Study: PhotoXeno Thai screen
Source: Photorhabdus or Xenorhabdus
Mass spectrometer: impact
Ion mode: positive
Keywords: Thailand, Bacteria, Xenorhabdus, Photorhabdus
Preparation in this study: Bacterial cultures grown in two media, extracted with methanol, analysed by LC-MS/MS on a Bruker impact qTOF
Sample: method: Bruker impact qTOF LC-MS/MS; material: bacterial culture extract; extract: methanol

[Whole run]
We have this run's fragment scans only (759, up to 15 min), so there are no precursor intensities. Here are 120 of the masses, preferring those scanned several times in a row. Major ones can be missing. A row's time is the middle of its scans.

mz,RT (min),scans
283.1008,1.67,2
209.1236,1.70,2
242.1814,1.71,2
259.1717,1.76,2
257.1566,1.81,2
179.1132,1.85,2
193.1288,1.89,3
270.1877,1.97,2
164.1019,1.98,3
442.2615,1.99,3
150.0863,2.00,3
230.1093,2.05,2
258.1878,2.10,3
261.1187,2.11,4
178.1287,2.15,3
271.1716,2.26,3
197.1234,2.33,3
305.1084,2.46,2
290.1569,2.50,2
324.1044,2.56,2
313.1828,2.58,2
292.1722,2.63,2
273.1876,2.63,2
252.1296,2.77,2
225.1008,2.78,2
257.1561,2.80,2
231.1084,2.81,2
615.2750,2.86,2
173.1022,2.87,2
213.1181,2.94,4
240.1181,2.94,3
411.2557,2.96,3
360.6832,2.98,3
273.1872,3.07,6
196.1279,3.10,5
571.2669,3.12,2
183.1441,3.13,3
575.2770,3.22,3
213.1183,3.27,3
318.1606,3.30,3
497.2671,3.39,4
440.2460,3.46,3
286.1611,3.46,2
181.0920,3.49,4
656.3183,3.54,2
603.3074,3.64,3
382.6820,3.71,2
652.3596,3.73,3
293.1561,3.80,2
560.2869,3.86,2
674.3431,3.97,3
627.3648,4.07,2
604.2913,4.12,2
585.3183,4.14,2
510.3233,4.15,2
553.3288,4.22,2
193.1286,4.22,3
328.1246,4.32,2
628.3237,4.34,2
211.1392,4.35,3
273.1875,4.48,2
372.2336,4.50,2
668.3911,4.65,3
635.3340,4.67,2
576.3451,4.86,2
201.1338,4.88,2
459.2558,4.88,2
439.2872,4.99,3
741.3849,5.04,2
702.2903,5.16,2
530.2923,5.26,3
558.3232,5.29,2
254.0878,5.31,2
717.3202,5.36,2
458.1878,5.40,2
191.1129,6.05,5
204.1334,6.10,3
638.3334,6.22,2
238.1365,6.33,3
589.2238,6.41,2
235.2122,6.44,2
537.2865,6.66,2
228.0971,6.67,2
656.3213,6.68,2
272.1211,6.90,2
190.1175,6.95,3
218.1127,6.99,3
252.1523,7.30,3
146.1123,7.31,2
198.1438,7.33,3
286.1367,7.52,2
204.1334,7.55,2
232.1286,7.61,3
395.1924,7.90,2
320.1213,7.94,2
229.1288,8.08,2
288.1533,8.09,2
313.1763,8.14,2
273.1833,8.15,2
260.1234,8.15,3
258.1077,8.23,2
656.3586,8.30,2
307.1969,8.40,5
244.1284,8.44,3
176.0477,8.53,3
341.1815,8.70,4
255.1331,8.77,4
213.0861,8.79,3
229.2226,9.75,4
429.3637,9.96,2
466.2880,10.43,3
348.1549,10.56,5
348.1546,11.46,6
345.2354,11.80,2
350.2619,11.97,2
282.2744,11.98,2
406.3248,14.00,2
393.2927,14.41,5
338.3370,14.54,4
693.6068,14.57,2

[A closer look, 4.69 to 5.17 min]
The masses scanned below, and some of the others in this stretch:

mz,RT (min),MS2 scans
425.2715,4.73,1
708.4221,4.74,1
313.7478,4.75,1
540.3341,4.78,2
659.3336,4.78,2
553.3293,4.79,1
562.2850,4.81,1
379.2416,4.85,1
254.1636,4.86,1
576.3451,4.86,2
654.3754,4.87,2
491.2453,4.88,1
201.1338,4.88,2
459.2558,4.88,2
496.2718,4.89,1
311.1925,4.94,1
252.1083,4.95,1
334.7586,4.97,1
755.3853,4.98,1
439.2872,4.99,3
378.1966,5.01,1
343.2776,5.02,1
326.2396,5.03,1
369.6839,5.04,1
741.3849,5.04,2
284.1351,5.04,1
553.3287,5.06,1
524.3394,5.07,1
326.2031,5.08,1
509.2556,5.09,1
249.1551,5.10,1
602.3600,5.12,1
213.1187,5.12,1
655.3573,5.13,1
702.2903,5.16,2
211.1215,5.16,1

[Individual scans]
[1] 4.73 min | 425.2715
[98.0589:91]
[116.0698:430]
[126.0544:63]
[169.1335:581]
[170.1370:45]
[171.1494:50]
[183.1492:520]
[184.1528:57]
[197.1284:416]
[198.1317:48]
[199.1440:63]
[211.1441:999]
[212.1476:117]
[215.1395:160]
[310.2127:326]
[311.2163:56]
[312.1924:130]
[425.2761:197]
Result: Ion C21H37N4O5+, likely [M+H]+ of C21H36N4O5; structure open.
Annotated peaks: m/z 98.0589 C5H8NO+; m/z 116.0698 C5H10NO2+; m/z 126.0544 C6H8NO2+; m/z 169.1335 C9H17N2O+; m/z 171.1494 C9H19N2O+; m/z 183.1492 C10H19N2O+; m/z 197.1284 C10H17N2O2+; m/z 199.1440 C10H19N2O2+; m/z 211.1441 C11H19N2O2+; m/z 310.2127 C16H28N3O3+; m/z 425.2761 C21H37N4O5+ precursor
Ranked candidates for C21H36N4O5 [M+H]+: CC(C)CC(N)C(=O)N1CCCC1C(=O)NC(C(=O)N1CCCC1C(=O)O)C(C)C (in silico) (14%); CCC(C)C(N)C(=O)N1CCCC1C(=O)NC(C(=O)N1CCCC1C(=O)O)C(C)C (in silico) (4%); other (82%)

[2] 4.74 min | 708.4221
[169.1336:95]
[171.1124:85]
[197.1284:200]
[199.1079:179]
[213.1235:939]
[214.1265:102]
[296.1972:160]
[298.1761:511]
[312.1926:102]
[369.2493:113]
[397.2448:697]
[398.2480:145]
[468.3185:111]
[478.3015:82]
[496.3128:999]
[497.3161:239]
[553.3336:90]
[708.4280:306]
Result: [M+H]+ of C34H57N7O9; probably CC(C)C(NC(=O)C(NC(=O)C1CCCN1C(=O)C(N)C(C)O)C(C)C)C(=O)NC(C(=O)N1CCCC1C(=O)N1CCCC1C(=O)O)C(C)C or a near isomer.
Annotated peaks: m/z 169.1336 C9H17N2O+; m/z 171.1124 C8H15N2O2+; m/z 197.1284 C10H17N2O2+; m/z 199.1079 C9H15N2O3+; m/z 213.1235 C10H17N2O3+; m/z 708.4280 C34H58N7O9+ precursor

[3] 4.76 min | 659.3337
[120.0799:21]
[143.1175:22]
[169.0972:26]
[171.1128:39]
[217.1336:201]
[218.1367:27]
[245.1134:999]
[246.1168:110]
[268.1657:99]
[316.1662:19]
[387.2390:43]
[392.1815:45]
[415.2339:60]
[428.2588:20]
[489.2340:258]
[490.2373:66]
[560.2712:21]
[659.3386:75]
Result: [M+H]+ of C32H46N6O9; probably CC(NC(=O)C(N)C(C)C)C(=O)N1CCCC1C(=O)NC(Cc1ccccc1)C(=O)N1CCCC1C(=O)NC(CCC(=O)O)C(=O)O or a near isomer.
Annotated peaks: m/z 217.1336 C13H17N2O+; m/z 659.3386 C32H47N6O9+ precursor

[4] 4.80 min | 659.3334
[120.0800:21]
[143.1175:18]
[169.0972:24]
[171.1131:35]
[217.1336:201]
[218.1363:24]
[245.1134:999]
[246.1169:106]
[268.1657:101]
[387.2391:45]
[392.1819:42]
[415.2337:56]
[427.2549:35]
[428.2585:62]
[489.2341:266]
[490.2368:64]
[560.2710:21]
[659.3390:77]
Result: [M+H]+ of C32H46N6O9; probably CC(NC(=O)C(N)C(C)C)C(=O)N1CCCC1C(=O)NC(Cc1ccccc1)C(=O)N1CCCC1C(=O)NC(CCC(=O)O)C(=O)O or a near isomer.
Annotated peaks: m/z 217.1336 C13H17N2O+; m/z 659.3390 C32H47N6O9+ precursor

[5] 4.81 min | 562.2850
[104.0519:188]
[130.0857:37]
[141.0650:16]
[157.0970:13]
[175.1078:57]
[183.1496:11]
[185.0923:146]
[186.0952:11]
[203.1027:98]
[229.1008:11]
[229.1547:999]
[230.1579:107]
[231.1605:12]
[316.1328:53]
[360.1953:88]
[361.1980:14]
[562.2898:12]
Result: Ion C24H44N5O8S+, likely [M+H]+ of C24H43N5O8S; structure open.
Annotated peaks: m/z 104.0519 C4H10NS+; m/z 175.1078 C7H15N2O3+; m/z 185.0923 C8H13N2O3+; m/z 203.1027 C8H15N2O4+; m/z 316.1328 C13H22N3O4S+; m/z 562.2898 C24H44N5O8S+ precursor

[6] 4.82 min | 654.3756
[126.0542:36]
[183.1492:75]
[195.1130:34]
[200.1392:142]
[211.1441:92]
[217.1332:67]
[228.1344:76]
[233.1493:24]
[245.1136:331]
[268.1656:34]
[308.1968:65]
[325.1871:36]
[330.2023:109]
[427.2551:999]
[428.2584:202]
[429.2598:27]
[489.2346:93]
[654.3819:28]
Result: [M+H]+ of C30H51N7O9; a weak lead is CCC(C)C(NC(=O)C(N)CC(N)=O)C(=O)N1CCCC1C(=O)N1CCCC1C(=O)NC(CC(C)C)C(=O)NC(C(=O)O)C(C)O or something close to it.
Annotated peaks: m/z 183.1492 C10H19N2O+; m/z 200.1392 C9H18N3O2+; m/z 211.1441 C11H19N2O2+; m/z 217.1332 C13H17N2O+; m/z 654.3819 C30H52N7O9+ precursor
Ranked candidates for C30H51N7O9 [M+H]+: CCC(C)C(NC(=O)C(N)CC(N)=O)C(=O)N1CCCC1C(=O)N1CCCC1C(=O)NC(CC(C)C)C(=O)NC(C(=O)O)C(C)O (37%); CC(C)CC(NC(=O)C1CCCN1C(=O)C1CCCN1C(=O)C(CC(C)C)NC(=O)C(N)CC(N)=O)C(=O)NC(C(=O)O)C(C)O (6%); other (57%)

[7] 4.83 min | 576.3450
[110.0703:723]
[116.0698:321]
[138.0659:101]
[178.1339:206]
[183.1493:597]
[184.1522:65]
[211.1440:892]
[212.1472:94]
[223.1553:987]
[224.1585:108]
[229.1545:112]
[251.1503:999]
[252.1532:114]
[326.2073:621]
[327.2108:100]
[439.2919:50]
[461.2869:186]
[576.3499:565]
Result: Ion C28H46N7O6+, likely [M+H]+ of C28H45N7O6; structure open.
Annotated peaks: m/z 110.0703 C5H8N3+; m/z 116.0698 C5H10NO2+; m/z 138.0659 C6H8N3O+; m/z 178.1339 C10H16N3+; m/z 183.1493 C10H19N2O+; m/z 211.1440 C11H19N2O2+; m/z 229.1545 C11H21N2O3+; m/z 576.3499 C28H46N7O6+ precursor
Ranked candidates for C28H45N7O6 [M+H]+: CC(C)CC(NC(=O)C1CCCN1C(=O)C(CC(C)C)NC(=O)C(N)Cc1cnc[nH]1)C(=O)N1CCCC1C(=O)O (13%); CCC(C)C(NC(=O)C1CCCN1C(=O)C(NC(=O)C(N)Cc1cnc[nH]1)C(C)CC)C(=O)N1CCCC1C(=O)O (in silico) (4%); CCC(C)C(NC(=O)C(N)Cc1cnc[nH]1)C(=O)N1CCCC1C(=O)NC(CC(C)C)C(=O)N1CCCC1C(=O)O (in silico) (3%); other (80%)

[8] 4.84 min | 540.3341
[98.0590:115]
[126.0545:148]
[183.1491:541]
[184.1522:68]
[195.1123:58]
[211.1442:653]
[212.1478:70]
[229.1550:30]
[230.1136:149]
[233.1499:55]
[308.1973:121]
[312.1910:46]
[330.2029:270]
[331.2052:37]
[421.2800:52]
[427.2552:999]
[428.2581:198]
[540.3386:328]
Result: Ion C26H46N5O7+, likely [M+H]+ of C26H45N5O7; structure open. Likely class: Polypeptides.
Annotated peaks: m/z 98.0590 C5H8NO+; m/z 126.0545 C6H8NO2+; m/z 183.1491 C10H19N2O+; m/z 195.1123 C10H15N2O2+; m/z 211.1442 C11H19N2O2+; m/z 308.1973 C16H26N3O3+; m/z 312.1910 C15H26N3O4+; m/z 421.2800 C22H37N4O4+; m/z 540.3386 C26H46N5O7+ precursor
Ranked candidates for C26H45N5O7 [M+H]+: CCC(C)C(N)C(=O)N1CCCC1C(=O)N1CCCC1C(=O)NC(CC(C)C)C(=O)NC(C(=O)O)C(C)O (46%); CCC(C)C(N)C(=O)N1CCCC1C(=O)N1CCCC1C(=O)NC(C(=O)NC(C(=O)O)C(C)O)C(C)CC (in silico) (4%); CC(C)CC(N)C(=O)N1CCCC1C(=O)N1CCCC1C(=O)NC(CC(C)C)C(=O)NC(C(=O)O)C(C)O (in silico) (3%); other (47%)

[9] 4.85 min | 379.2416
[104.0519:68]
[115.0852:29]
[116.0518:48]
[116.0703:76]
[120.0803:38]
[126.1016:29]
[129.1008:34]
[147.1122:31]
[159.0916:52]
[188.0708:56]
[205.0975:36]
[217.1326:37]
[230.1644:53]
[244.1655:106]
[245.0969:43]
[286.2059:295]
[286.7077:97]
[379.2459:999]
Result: Fragments with one fitting formula: 116.0703 C5H10NO2+, 115.0852 C5H11N2O+.

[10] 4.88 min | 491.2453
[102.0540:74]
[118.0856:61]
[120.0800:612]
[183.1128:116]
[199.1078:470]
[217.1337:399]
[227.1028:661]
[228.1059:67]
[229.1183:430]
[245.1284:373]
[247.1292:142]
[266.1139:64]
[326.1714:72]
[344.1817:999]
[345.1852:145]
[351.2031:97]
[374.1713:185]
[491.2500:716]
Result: Ion C24H35N4O7+, likely [M+H]+ of C24H34N4O7; structure open.
Annotated peaks: m/z 102.0540 C4H8NO2+; m/z 118.0856 C5H12NO2+; m/z 183.1128 C9H15N2O2+; m/z 199.1078 C9H15N2O3+; m/z 217.1337 C13H17N2O+; m/z 374.1713 C19H24N3O5+; m/z 491.2500 C24H35N4O7+ precursor
Ranked candidates for C24H34N4O7 [M+H]+: CC(C)C(NC(=O)C(CCC(=O)O)NC(=O)C1CCCN1C(=O)C(N)Cc1ccccc1)C(=O)O (in silico) (23%); other (77%)

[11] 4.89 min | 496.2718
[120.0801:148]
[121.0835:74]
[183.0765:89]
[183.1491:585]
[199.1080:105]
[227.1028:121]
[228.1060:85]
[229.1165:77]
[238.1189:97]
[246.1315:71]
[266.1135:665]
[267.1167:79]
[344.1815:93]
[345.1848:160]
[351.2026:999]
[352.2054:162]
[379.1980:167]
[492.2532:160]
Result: Ion C23H38N5O7+, likely [M+H]+ of C23H37N5O7; structure open.
Annotated peaks: m/z 183.0765 C8H11N2O3+; m/z 183.1491 C10H19N2O+; m/z 199.1080 C9H15N2O3+; m/z 229.1165 C10H17N2O4+; m/z 345.1848 C17H29O7+
Ranked candidates for C23H37N5O7 [M+H]+: CCC(C)C(NC(=O)C1CCCN1C(=O)CNC(=O)C1CCC(=O)N1)C(=O)NC(C(=O)O)C(C)C (in silico) (15%); CC(C)CC(NC(=O)C1CCCN1C(=O)CNC(=O)C1CCC(=O)N1)C(=O)NC(C(=O)O)C(C)C (in silico) (4%); other (81%)

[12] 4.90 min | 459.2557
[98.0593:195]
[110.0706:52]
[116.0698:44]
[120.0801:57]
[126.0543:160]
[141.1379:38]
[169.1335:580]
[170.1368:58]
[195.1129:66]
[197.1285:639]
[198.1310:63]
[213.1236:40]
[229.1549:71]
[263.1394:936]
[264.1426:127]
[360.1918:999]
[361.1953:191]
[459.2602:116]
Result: Ion C24H35N4O5+, likely [M+H]+ of C24H34N4O5; structure open.
Annotated peaks: m/z 98.0593 C5H8NO+; m/z 110.0706 C5H8N3+; m/z 116.0698 C5H10NO2+; m/z 126.0543 C6H8NO2+; m/z 169.1335 C9H17N2O+; m/z 195.1129 C10H15N2O2+; m/z 197.1285 C10H17N2O2+; m/z 360.1918 C19H26N3O4+; m/z 459.2602 C24H35N4O5+ precursor
Ranked candidates for C24H34N4O5 [M+H]+: CC(C)C(N)C(=O)N1CCCC1C(=O)N1CCCC1C(=O)NC(Cc1ccccc1)C(=O)O (in silico) (23%); other (77%)

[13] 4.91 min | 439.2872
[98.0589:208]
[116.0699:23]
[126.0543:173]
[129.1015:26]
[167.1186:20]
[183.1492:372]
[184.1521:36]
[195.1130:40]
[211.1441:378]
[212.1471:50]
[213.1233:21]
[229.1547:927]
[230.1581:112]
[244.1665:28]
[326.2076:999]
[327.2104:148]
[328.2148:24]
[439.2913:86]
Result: Ion C22H39N4O5+, likely [M+H]+ of C22H38N4O5; structure open. Likely class: Polypeptides.
Annotated peaks: m/z 98.0589 C5H8NO+; m/z 126.0543 C6H8NO2+; m/z 183.1492 C10H19N2O+; m/z 211.1441 C11H19N2O2+; m/z 439.2913 C22H39N4O5+ precursor
Ranked candidates for C22H38N4O5 [M+H]+: CC(C)CC(N)C(=O)N1CCCC1C(=O)N1CCCC1C(=O)NC(CC(C)C)C(=O)O (13%); CCC(C)C(N)C(=O)N1CCCC1C(=O)N1CCCC1C(=O)NC(CC(C)C)C(=O)O (in silico) (6%); CCC(C)C(N)C(=O)N1CCCC1C(=O)N1CCCC1C(=O)NC(C(=O)O)C(C)CC (in silico) (5%); CCC(C)C(NC(=O)C1CCCN1C(=O)C1CCCN1C(=O)C(N)CC(C)C)C(=O)O (in silico) (4%); other (72%)

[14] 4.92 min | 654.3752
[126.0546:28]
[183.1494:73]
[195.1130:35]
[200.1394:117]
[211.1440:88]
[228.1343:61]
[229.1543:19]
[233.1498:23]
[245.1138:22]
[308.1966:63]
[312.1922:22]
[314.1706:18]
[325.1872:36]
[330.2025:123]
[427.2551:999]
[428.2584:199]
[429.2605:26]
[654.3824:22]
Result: [M+H]+ of C30H51N7O9; a weak lead is CCC(C)C(NC(=O)C(N)CC(N)=O)C(=O)N1CCCC1C(=O)N1CCCC1C(=O)NC(CC(C)C)C(=O)NC(C(=O)O)C(C)O or something close to it. Likely class: Polypeptides.
Annotated peaks: m/z 183.1494 C10H19N2O+; m/z 200.1394 C9H18N3O2+; m/z 211.1440 C11H19N2O2+; m/z 654.3824 C30H52N7O9+ precursor
Ranked candidates for C30H51N7O9 [M+H]+: CCC(C)C(NC(=O)C(N)CC(N)=O)C(=O)N1CCCC1C(=O)N1CCCC1C(=O)NC(CC(C)C)C(=O)NC(C(=O)O)C(C)O (37%); CC(C)CC(NC(=O)C1CCCN1C(=O)C1CCCN1C(=O)C(CC(C)C)NC(=O)C(N)CC(N)=O)C(=O)NC(C(=O)O)C(C)O (6%); other (57%)

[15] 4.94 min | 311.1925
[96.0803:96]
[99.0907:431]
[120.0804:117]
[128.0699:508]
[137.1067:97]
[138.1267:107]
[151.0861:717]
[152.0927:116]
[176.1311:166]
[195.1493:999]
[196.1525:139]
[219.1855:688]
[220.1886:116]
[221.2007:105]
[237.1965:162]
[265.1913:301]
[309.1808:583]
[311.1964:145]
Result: Tentative formulas, best first: C16H27N2O4+, score 0.17. Fragments with one fitting formula: 99.0907 C5H11N2+.

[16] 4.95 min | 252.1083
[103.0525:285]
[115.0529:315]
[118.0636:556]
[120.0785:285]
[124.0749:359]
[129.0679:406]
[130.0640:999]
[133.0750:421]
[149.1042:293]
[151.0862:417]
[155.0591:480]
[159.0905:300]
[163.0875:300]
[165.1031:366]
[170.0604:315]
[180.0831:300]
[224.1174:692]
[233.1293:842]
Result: Not annotated.

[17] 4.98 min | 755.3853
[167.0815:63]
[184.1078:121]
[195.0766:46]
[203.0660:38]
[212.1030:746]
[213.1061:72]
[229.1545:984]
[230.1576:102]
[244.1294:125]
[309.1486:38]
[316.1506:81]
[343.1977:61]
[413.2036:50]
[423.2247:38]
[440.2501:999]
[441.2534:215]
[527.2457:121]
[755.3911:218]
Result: Ion C33H55N8O12+, likely [M+H]+ of C33H54N8O12; structure open.
Annotated peaks: m/z 167.0815 C8H11N2O2+; m/z 184.1078 C8H14N3O2+; m/z 195.0766 C9H11N2O3+; m/z 212.1030 C9H14N3O3+; m/z 229.1545 C11H21N2O3+; m/z 755.3911 C33H55N8O12+ precursor

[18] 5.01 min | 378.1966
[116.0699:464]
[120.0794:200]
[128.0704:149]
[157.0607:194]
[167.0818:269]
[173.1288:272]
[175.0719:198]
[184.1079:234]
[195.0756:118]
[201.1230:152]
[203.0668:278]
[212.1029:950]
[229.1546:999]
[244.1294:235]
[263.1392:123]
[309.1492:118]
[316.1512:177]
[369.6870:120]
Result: Tentative composition C19H28N3O5+. A better scan would help confirm this.
Annotated peaks: m/z 116.0699 C5H10NO2+; m/z 128.0704 C6H10NO2+; m/z 157.0607 C6H9N2O3+; m/z 167.0818 C8H11N2O2+; m/z 173.1288 C8H17N2O2+; m/z 175.0719 C6H11N2O4+; m/z 184.1079 C8H14N3O2+; m/z 195.0756 C9H11N2O3+; m/z 201.1230 C9H17N2O3+; m/z 212.1029 C9H14N3O3+; m/z 263.1392 C14H19N2O3+; m/z 316.1512 C18H22NO4+

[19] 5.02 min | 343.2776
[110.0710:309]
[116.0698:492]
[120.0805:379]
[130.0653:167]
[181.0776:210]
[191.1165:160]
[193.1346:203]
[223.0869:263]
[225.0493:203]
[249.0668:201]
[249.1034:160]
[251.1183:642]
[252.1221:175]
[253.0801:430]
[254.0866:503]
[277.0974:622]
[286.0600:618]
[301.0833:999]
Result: Tentative composition C16H35N6O2+. A better scan would help confirm this. Much of the strong signal is not assigned to this ion.

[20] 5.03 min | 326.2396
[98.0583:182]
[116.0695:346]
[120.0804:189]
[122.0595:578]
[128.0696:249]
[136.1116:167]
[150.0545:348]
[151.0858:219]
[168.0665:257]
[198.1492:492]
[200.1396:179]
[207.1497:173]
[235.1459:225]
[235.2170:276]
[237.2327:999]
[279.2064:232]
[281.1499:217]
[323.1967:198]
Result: Tentative formulas, best first: C17H32N3O3+, score 0.09. Fragments with one fitting formula: 116.0695 C5H10NO2+.

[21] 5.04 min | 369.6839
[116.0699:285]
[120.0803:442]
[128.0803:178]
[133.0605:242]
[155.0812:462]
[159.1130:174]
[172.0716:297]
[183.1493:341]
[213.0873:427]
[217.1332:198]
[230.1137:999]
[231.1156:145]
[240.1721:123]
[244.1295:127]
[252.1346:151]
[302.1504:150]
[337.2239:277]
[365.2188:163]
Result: Fragments with one fitting formula: 116.0699 C5H10NO2+.

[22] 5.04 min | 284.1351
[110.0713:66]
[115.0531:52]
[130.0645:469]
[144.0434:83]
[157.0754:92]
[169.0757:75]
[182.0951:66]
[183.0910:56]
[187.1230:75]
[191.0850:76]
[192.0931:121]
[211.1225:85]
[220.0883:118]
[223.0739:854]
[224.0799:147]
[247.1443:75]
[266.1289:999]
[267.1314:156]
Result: Likely calcium adduct ion: CaC10H25N2O3Na+.

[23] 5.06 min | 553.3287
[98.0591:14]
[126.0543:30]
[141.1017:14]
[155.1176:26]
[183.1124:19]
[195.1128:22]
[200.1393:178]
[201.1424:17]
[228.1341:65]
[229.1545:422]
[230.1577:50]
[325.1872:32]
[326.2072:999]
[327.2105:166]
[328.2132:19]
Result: [M+H]+ of C26H44N6O7; a weak lead is CCC(C)C(NC(=O)C(N)CC(N)=O)C(=O)N1CCCC1C(=O)N1CCCC1C(=O)NC(CC(C)C)C(=O)O or something close to it. Likely class: Polypeptides.
Annotated peaks: m/z 200.1393 C9H18N3O2+; m/z 228.1341 C10H18N3O3+; m/z 229.1545 C11H21N2O3+

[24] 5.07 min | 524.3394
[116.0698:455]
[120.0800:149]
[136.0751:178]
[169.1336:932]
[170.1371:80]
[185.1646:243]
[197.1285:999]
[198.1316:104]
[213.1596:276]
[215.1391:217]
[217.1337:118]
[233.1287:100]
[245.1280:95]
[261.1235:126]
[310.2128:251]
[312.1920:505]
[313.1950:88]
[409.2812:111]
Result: [M+H]+ of C26H45N5O6; a weak lead is CC(C)CC(NC(=O)C(N)C(C)C)C(=O)N1CCCC1C(=O)NC(C(=O)N1CCCC1C(=O)O)C(C)C or something close to it.
Annotated peaks: m/z 116.0698 C5H10NO2+; m/z 136.0751 C8H10NO+; m/z 169.1336 C9H17N2O+; m/z 185.1646 C10H21N2O+; m/z 197.1285 C10H17N2O2+; m/z 213.1596 C11H21N2O2+; m/z 215.1391 C10H19N2O3+; m/z 217.1337 C13H17N2O+; m/z 245.1280 C14H17N2O2+; m/z 310.2128 C16H28N3O3+; m/z 312.1920 C15H26N3O4+
Ranked candidates for C26H45N5O6 [M+H]+: CC(C)CC(NC(=O)C(N)C(C)C)C(=O)N1CCCC1C(=O)NC(C(=O)N1CCCC1C(=O)O)C(C)C (42%); CCC(C)C(NC(=O)C(N)C(C)C)C(=O)N1CCCC1C(=O)NC(C(=O)N1CCCC1C(=O)O)C(C)C (in silico) (5%); other (53%)

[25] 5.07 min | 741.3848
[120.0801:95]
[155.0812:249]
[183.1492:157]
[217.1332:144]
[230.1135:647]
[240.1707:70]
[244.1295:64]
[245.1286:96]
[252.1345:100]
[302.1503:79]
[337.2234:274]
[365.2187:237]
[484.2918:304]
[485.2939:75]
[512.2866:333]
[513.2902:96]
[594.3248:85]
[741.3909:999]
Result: Ion C36H53N8O9+, likely [M+H]+ of C36H52N8O9; structure open.
Annotated peaks: m/z 155.0812 C7H11N2O2+; m/z 183.1492 C10H19N2O+; m/z 217.1332 C13H17N2O+; m/z 741.3909 C36H53N8O9+ precursor
Ranked candidates for C36H52N8O9 [M+H]+: CCC(C)C(NC(=O)C1CCCN1C(=O)CNC(=O)C1CCCN1C(=O)C(N)Cc1ccccc1)C(=O)N1CCCC1C(=O)NC(CC(N)=O)C(=O)O (48%); other (52%)

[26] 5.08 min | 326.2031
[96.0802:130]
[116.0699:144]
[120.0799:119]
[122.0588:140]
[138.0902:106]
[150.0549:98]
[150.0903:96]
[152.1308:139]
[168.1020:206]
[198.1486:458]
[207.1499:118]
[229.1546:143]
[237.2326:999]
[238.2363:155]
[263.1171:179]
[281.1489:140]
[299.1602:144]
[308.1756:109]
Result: Tentative composition C16H28N3O4+. A better scan would help confirm this.
Annotated peaks: m/z 96.0802 C6H10N+; m/z 116.0699 C5H10NO2+; m/z 122.0588 C7H8NO+; m/z 138.0902 C8H12NO+; m/z 150.0549 C8H8NO2+; m/z 150.0903 C9H12NO+; m/z 168.1020 C9H14NO2+; m/z 198.1486 C11H20NO2+; m/z 207.1499 C12H19N2O+; m/z 229.1546 C11H21N2O3+; m/z 281.1489 C14H21N2O4+

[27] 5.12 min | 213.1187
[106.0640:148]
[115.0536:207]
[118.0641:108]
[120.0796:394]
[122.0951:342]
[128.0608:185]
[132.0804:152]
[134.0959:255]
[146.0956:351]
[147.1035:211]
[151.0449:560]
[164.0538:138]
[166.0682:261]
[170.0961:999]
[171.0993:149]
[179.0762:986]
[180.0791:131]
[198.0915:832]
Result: No annotation.

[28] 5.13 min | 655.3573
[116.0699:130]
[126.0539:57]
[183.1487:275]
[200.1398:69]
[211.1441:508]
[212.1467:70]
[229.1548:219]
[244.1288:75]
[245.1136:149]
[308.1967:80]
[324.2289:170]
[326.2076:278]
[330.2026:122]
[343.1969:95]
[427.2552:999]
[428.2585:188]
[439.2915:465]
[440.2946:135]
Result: Ion C30H51N6O10+, likely [M+H]+ of C30H50N6O10; structure open.
Annotated peaks: m/z 116.0699 C5H10NO2+; m/z 126.0539 C6H8NO2+; m/z 183.1487 C10H19N2O+; m/z 211.1441 C11H19N2O2+; m/z 244.1288 C10H18N3O4+

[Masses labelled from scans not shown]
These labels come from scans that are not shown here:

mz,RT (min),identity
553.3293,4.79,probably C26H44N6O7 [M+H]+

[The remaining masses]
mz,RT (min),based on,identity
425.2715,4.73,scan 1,probably C21H36N4O5 [M+H]+
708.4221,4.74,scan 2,"likely CC(C)C(NC(=O)C(NC(=O)C1CCCN1C(=O)C(N)C(C)O)C(C)C)C(=O)NC(C(=O)N1CCCC1C(=O)N1CCCC1C(=O)O)C(C)C or an isomer, C34H57N7O9 [M+H]+"
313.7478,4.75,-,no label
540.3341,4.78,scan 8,probably C26H45N5O7 [M+H]+
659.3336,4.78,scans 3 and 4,"likely CC(NC(=O)C(N)C(C)C)C(=O)N1CCCC1C(=O)NC(Cc1ccccc1)C(=O)N1CCCC1C(=O)NC(CCC(=O)O)C(=O)O or an isomer, C32H46N6O9 [M+H]+"
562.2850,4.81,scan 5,probably C24H43N5O8S [M+H]+
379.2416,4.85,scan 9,no label
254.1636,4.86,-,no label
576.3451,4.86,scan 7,probably C28H45N7O6 [M+H]+
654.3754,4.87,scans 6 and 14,"tentatively CCC(C)C(NC(=O)C(N)CC(N)=O)C(=O)N1CCCC1C(=O)N1CCCC1C(=O)NC(CC(C)C)C(=O)NC(C(=O)O)C(C)O or an isomer, C30H51N7O9 [M+H]+"
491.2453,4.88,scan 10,probably C24H34N4O7 [M+H]+
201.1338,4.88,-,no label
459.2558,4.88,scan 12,probably C24H34N4O5 [M+H]+
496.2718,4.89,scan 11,probably C23H37N5O7 [M+H]+
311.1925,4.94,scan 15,no label
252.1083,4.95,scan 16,no label
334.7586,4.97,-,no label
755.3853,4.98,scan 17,probably C33H54N8O12 [M+H]+
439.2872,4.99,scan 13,probably C22H38N4O5 [M+H]+
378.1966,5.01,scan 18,tentatively C19H28N3O5+
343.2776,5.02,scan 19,tentatively C16H35N6O2+ (the spectrum may be mixed)
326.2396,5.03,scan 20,no label
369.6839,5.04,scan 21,no label
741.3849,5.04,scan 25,probably C36H52N8O9 [M+H]+
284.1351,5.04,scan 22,probably a calcium adduct ion
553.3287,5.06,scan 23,"tentatively CCC(C)C(NC(=O)C(N)CC(N)=O)C(=O)N1CCCC1C(=O)N1CCCC1C(=O)NC(CC(C)C)C(=O)O or an isomer, C26H44N6O7 [M+H]+"
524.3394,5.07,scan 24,"tentatively CC(C)CC(NC(=O)C(N)C(C)C)C(=O)N1CCCC1C(=O)NC(C(=O)N1CCCC1C(=O)O)C(C)C or an isomer, C26H45N5O6 [M+H]+"
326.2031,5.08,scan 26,tentatively C16H28N3O4+
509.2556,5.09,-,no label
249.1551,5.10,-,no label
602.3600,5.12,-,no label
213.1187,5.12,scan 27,no label
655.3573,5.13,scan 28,probably C30H50N6O10 [M+H]+
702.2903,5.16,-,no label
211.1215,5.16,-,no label